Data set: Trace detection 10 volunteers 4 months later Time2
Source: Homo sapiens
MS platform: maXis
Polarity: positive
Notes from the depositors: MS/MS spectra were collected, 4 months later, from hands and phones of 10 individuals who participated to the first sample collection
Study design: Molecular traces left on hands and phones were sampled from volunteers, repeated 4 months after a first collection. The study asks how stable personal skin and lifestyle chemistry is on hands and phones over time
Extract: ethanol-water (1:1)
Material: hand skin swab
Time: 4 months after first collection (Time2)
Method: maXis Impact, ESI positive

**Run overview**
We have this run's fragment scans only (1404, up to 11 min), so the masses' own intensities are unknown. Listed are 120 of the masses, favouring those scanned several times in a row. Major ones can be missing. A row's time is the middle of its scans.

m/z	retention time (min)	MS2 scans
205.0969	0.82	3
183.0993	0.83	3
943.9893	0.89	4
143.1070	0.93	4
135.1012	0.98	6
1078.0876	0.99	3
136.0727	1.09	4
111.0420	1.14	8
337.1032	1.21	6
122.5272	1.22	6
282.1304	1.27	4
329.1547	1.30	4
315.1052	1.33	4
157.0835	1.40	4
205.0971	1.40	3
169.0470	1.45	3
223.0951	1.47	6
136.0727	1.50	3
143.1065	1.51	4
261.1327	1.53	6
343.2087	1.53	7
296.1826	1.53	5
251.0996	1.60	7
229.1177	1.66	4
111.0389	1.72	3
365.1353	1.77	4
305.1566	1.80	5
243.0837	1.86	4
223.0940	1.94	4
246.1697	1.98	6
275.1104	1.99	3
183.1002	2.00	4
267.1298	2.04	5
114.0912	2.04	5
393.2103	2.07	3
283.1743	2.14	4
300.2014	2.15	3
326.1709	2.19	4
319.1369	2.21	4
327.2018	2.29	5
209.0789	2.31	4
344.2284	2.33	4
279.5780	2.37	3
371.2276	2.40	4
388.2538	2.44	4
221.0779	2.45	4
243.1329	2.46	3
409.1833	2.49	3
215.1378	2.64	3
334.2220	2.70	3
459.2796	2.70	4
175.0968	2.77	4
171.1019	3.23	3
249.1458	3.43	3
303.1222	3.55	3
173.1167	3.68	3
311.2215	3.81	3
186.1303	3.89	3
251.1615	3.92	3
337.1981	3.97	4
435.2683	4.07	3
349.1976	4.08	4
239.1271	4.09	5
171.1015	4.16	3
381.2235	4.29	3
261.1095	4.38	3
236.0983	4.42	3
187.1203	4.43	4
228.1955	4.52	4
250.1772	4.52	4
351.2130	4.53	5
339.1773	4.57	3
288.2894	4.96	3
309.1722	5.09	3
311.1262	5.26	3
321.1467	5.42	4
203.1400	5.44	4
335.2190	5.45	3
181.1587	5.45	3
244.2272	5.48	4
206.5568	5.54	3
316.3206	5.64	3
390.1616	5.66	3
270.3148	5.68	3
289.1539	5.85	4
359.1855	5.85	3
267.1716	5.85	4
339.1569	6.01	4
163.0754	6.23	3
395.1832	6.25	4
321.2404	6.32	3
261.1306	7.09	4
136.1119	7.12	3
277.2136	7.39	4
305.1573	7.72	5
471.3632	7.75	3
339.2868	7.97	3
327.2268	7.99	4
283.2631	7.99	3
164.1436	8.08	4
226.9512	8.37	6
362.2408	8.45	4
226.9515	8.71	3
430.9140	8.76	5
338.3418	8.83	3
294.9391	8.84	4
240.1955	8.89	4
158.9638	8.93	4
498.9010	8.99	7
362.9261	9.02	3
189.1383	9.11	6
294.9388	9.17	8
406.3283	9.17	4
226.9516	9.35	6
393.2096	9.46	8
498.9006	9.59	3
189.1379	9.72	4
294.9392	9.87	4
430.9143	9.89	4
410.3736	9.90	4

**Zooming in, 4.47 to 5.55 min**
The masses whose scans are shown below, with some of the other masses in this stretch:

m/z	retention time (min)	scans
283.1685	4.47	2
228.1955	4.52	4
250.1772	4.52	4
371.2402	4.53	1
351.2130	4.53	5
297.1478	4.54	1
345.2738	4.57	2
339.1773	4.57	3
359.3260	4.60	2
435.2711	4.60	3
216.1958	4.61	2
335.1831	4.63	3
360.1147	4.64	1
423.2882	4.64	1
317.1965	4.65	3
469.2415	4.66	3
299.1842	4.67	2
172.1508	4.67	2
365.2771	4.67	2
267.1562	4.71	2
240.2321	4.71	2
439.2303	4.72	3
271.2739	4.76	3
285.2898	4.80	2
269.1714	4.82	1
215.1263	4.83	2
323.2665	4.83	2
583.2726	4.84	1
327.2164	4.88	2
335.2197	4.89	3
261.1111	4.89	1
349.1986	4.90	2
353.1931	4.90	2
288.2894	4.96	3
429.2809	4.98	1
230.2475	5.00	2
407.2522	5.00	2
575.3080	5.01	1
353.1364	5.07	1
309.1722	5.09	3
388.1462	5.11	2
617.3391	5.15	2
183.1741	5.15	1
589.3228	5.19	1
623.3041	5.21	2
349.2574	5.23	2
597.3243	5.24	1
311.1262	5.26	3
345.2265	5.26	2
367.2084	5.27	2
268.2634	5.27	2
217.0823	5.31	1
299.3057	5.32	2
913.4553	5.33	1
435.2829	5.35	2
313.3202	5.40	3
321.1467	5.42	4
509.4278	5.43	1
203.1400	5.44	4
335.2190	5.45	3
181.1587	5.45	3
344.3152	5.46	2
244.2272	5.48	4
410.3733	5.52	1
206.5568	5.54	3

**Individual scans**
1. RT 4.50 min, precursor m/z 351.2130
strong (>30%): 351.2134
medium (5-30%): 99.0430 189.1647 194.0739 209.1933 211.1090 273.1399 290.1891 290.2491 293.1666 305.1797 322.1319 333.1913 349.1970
Ion formula probably C18H32NaO5+. This ion alone may not settle the call.

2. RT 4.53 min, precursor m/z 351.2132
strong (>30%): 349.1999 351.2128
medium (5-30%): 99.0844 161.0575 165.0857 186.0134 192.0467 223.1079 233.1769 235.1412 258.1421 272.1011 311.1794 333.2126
Ion formula probably C18H32NaO5+. This ion alone may not settle the call.

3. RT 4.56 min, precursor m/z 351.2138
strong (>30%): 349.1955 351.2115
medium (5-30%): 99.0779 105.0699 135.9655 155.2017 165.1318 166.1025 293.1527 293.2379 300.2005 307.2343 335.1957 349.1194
Ion formula probably C18H32NaO5+. This ion alone may not settle the call. Some main peaks are unassigned, so the spectrum may be mixed.

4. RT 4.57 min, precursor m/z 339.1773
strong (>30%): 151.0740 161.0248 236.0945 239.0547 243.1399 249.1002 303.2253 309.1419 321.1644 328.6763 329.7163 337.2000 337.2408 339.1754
Ion formula C16H28NaO6+; adduct and structure open. This ion alone may not settle the call.

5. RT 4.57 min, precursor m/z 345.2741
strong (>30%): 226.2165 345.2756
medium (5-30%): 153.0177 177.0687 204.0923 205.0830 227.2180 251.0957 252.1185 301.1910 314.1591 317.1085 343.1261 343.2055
Ion formula probably C18H37N2O4+.
Possible structures for C18H36N2O4 [M+H]+ (probability):
  45% CCCCCCCCCCCC(=O)NCCN(CCO)CC(=O)O
  55% other
Fragment ions:
  226.2165 C14H28NO+ (C4H9NO3 lost)
  345.2756 C18H37N2O4+ (precursor)

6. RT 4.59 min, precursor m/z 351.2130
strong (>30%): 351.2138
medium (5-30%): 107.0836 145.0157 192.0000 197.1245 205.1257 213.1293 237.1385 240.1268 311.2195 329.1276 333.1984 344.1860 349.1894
Ion formula probably C18H32NaO5+. This ion alone may not settle the call. Some main peaks are unassigned, so the spectrum may be mixed.

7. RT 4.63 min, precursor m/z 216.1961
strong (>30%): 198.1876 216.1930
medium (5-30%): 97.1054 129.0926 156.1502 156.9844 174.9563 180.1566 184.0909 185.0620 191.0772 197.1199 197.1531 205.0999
Ion formula probably C12H26NO2+. Some main peaks are unassigned, so the spectrum may be mixed.

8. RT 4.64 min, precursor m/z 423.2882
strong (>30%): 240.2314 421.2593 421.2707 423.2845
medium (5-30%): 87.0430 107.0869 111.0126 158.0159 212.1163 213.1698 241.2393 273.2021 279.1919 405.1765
Ion formula probably C28H39O3+. The call may need more than this one scan. Some main peaks are unassigned, so the spectrum may be mixed.

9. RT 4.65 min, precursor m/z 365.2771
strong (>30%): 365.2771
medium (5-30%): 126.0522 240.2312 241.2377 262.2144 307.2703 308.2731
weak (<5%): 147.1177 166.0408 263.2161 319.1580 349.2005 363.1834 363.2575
Likely Lauramidopropyl betaine, CCCCCCCCCCCC(=O)NCCC[N+](C)(C)CC(=O)[O-] or a close isomer (C19H38N2O3, [M+Na]+).
Fragment ions:
  126.0522 C4H9NNaO2+
  147.1177 C11H15+
  240.2312 C15H30NO+ (C4H8NNaO2 lost)
  307.2703 C17H36N2NaO+ (C2H2O2 lost)
  365.2771 C19H38N2NaO3+ (precursor)

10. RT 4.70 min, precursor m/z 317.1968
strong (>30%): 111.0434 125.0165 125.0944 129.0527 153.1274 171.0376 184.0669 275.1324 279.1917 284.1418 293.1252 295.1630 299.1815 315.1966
Ion formula C16H29O6+; adduct and structure open. A better scan would help confirm this. Some main peaks are unassigned, so the spectrum may be mixed.

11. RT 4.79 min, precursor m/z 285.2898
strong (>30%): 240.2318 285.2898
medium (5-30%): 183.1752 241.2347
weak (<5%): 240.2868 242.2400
Ion formula probably C17H37N2O+. A better scan would help confirm this.
Possible structures for C17H36N2O [M+H]+ (probability):
  5% N-[2-(dimethylamino)ethyl]tridecanamide, CCCCCCCCCCCCC(=O)NCCN(C)C
  5% N-[3-(ethylamino)propyl]dodecanamide, CCCCCCCCCCCC(=O)NCCCNCC
  4% N-[3-(Dimethylamino)propyl]dodecanamide, CCCCCCCCCCCC(=O)NCCCN(C)C
  86% other
Fragment ions:
  183.1752 C12H23O+ (C5H14N2 lost)
  240.2318 C15H30NO+ (C2H7N lost)
  285.2898 C17H37N2O+ (precursor)

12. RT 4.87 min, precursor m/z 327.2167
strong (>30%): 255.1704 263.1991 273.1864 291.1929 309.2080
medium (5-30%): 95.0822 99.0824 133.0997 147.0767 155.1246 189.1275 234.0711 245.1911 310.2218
Ion formula C18H31O5+; adduct and structure open. Some main peaks are unassigned, so the spectrum may be mixed.

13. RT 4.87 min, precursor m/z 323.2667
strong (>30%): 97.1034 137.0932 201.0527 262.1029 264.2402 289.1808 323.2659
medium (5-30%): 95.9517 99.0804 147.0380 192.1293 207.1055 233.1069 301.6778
Ion formula probably C17H36N2NaO2+. This ion alone may not settle the call. Some main peaks are unassigned, so the spectrum may be mixed.

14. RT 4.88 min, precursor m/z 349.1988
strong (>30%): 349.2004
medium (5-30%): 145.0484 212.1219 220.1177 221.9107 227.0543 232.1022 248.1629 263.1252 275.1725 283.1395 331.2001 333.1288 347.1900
Ion formula probably C18H30NaO5+. This ion alone may not settle the call.

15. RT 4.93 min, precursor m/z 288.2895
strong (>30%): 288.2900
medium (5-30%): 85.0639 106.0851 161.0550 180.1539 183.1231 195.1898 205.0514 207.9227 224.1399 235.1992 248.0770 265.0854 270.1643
Ion formula probably C17H38NO2+.

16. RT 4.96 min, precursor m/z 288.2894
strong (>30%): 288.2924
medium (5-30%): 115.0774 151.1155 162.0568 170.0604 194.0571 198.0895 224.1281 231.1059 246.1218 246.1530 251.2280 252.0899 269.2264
Ion formula probably C17H38NO2+. A better scan would help confirm this. Some main peaks are unassigned, so the spectrum may be mixed.

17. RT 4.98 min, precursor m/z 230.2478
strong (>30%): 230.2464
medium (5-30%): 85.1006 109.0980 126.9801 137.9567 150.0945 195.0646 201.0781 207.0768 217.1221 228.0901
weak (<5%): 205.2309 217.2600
Ion formula probably C14H32NO+.

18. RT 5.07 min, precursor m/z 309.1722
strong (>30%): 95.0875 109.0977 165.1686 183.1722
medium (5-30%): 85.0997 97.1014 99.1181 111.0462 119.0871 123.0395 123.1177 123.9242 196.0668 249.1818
[M+H]+ of C14H28O5S; a weak lead is 2-dodecanoyloxyethanesulfonic acid, CCCCCCCCCCCC(=O)OCCS(=O)(=O)O or something close to it. Some main peaks are unassigned, so the spectrum may be mixed.

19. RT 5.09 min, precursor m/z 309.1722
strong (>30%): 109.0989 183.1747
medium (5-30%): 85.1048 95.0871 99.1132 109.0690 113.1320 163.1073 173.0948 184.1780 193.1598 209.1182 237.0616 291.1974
Ion formula probably C14H29O5S+.
Possible structures for C14H28O5S [M+H]+ (probability):
  38% 2-dodecanoyloxyethanesulfonic acid, CCCCCCCCCCCC(=O)OCCS(=O)(=O)O
  6% 2-hydroxyethylsulfonyl dodecanoate, CCCCCCCCCCCC(=O)OS(=O)(=O)CCO
  56% other
Fragment ions:
  95.0871 C7H11+
  113.1320 C8H17+ (C6H12O5S lost)
  173.0948 C12H13O+
  183.1747 C12H23O+ (C2H6O4S lost)
  193.1598 C13H21O+

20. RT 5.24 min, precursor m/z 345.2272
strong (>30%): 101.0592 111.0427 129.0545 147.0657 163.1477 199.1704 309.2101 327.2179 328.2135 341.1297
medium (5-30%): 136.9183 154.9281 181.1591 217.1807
Ion formula probably C18H33O6+.
Fragment ions:
  101.0592 C5H9O2+
  111.0427 C6H7O2+
  129.0545 C6H9O3+
  147.0657 C6H11O4+ (C12H22O2 lost)
  163.1477 C12H19+ (C6H14O6 lost)
  181.1591 C12H21O+ (C6H12O5 lost)
  199.1704 C12H23O2+ (C6H10O4 lost)
  217.1807 C12H25O3+ (C6H8O3 lost)
  327.2179 C18H31O5+ (H2O lost)

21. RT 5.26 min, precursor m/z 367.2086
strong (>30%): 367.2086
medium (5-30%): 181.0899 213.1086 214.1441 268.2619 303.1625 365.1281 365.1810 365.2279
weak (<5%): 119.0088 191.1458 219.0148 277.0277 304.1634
Ion formula probably C18H32NaO6+. This ion alone may not settle the call.

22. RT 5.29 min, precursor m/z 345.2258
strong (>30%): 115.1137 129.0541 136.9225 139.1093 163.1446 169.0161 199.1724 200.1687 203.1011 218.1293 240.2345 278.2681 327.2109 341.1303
Ion formula probably C18H33O6+. A better scan would help confirm this. Some main peaks are unassigned, so the spectrum may be mixed.

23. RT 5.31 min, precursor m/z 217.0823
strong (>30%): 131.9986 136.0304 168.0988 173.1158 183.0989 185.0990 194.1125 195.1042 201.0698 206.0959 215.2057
Ion formula C11H14NaO3+; adduct and structure open. This ion alone may not settle the call. Some main peaks are unassigned, so the spectrum may be mixed.

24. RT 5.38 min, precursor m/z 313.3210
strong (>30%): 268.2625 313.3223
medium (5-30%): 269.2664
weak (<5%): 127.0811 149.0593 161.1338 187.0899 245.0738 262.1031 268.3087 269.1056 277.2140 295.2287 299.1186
Ion formula probably C19H41N2O+. A better scan would help confirm this.
Fragment ions:
  268.2625 C17H34NO+ (C2H7N lost)
  313.3223 C19H41N2O+ (precursor)

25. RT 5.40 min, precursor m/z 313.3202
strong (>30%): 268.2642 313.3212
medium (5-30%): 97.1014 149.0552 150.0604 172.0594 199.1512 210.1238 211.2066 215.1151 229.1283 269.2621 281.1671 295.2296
Ion formula probably C19H41N2O+. A better scan would help confirm this.
Fragment ions:
  97.1014 C7H13+
  211.2066 C14H27O+ (C5H14N2 lost)
  268.2642 C17H34NO+ (C2H7N lost)
  313.3212 C19H41N2O+ (precursor)

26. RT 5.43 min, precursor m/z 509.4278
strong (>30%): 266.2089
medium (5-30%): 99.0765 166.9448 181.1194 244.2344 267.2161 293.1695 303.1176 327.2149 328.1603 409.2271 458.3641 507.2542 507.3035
[2M+Na]+ of C14H29NO2; a weak lead is N-lauroylethanolamine, CCCCCCCCCCCC(=O)NCCO or something close to it. This ion alone may not settle the call.

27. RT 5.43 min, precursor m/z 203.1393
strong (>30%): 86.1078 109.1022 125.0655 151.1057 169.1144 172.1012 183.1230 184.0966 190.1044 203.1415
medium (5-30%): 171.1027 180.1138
Ion formula probably C12H20NaO+. This ion alone may not settle the call. Some main peaks are unassigned, so the spectrum may be mixed.

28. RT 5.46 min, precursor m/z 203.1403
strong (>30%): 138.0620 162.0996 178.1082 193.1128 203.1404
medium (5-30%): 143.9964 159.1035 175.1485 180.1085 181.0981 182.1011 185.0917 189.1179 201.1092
Ion formula probably C14H19O+. Possibly formed in the source. Some main peaks are unassigned, so the spectrum may be mixed.

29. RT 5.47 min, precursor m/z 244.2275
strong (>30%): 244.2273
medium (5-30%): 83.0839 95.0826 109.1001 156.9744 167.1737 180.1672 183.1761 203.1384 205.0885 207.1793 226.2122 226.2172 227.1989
Elutes with scan 26, and the two masses fit one molecule, C14H29NO2, as [2M+Na]+ there and [M+H]+ here. That would make the ion C14H30NO2+.

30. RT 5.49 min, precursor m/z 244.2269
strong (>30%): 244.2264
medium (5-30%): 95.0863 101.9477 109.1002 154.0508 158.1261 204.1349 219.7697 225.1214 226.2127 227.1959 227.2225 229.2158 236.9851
Elutes with scan 26, and together they fit one molecule, C14H29NO2, as [2M+Na]+ there and [M+H]+ here. The ion is then C14H30NO2+.

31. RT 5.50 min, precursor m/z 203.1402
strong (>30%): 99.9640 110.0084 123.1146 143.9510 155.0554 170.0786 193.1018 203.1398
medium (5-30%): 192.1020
Ion formula probably C12H20NaO+. This ion alone may not settle the call. Some main peaks are unassigned, so the spectrum may be mixed.

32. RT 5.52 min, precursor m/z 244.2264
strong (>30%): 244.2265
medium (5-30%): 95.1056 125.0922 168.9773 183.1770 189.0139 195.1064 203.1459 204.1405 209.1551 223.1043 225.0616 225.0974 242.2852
Elutes with scan 26, and the two masses fit one molecule, C14H29NO2, as [2M+Na]+ there and [M+H]+ here. So this ion is probably C14H30NO2+.

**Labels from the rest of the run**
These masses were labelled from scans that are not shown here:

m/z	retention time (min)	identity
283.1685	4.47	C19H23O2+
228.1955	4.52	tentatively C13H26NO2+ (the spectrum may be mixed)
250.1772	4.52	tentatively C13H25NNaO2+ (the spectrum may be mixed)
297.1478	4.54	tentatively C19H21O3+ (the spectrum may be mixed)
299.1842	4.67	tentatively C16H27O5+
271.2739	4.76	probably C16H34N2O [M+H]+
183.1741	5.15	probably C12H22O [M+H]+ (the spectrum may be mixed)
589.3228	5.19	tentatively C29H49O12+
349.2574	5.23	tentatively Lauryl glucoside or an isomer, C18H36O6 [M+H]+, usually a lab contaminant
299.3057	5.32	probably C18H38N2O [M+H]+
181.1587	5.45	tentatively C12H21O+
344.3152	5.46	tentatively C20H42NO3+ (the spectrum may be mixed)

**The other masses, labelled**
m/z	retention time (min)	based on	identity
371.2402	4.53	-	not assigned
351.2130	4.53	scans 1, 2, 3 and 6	tentatively C18H32NaO5+
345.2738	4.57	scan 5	tentatively C18H37N2O4+
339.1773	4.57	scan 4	probably C16H28NaO6+
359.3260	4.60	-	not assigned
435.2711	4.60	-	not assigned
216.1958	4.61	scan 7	tentatively C12H26NO2+ (the spectrum may be mixed)
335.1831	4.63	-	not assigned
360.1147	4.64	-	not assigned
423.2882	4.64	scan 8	tentatively C28H39O3+ (the spectrum may be mixed)
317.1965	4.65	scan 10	probably C16H29O6+ (the spectrum may be mixed)
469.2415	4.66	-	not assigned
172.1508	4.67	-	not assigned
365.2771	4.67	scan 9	likely Lauramidopropyl betaine or an isomer, C19H38N2O3 [M+Na]+, usually a lab contaminant
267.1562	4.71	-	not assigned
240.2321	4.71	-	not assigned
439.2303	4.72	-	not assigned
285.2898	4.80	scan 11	tentatively C17H37N2O+
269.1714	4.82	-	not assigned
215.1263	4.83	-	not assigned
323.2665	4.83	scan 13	tentatively C17H36N2NaO2+ (the spectrum may be mixed)
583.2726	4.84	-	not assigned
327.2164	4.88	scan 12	probably C18H31O5+ (the spectrum may be mixed)
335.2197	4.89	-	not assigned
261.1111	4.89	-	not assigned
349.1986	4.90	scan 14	tentatively C18H30NaO5+
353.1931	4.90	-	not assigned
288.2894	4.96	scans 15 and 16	tentatively C17H38NO2+
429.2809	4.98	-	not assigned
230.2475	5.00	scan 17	tentatively C14H32NO+
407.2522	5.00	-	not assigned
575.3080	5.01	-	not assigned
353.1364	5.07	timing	probably [M+2Na-H]+ of the molecule that gives 309.1722 (tentatively 2-dodecanoyloxyethanesulfonic acid or an isomer), usually a lab contaminant
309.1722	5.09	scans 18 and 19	tentatively 2-dodecanoyloxyethanesulfonic acid or an isomer, C14H28O5S [M+H]+ (the spectrum may be mixed), usually a lab contaminant
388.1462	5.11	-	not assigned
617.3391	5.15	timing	probably [2M+H]+ of the molecule that gives 309.1722 (tentatively 2-dodecanoyloxyethanesulfonic acid or an isomer), usually a lab contaminant
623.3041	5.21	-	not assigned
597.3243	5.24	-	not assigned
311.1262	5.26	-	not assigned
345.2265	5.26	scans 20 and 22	tentatively C18H33O6+
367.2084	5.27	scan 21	tentatively C18H32NaO6+
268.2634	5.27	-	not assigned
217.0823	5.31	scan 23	probably C11H14NaO3+ (the spectrum may be mixed)
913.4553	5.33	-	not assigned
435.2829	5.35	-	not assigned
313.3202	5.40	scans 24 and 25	tentatively C19H41N2O+
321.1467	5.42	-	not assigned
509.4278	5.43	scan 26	tentatively N-lauroylethanolamine or an isomer, C14H29NO2 [2M+Na]+
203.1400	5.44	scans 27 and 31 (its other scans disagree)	tentatively C12H20NaO+ (the spectrum may be mixed)
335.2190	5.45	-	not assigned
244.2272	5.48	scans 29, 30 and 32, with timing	probably [M+H]+ of the molecule that gives 509.4278 (tentatively N-lauroylethanolamine or an isomer)
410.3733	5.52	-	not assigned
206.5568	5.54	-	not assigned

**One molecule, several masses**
- At 5.09 min, 3 masses probably come from one molecule, tentatively 2-dodecanoyloxyethanesulfonic acid or an isomer (C14H28O5S), usually a lab contaminant: 309.1722 [M+H]+, 353.1364 [M+2Na-H]+ and 617.3391 [2M+H]+.
- At 5.43 min, 2 masses probably come from one molecule, tentatively N-lauroylethanolamine or an isomer (C14H29NO2): 509.4278 [2M+Na]+ and 244.2272 [M+H]+.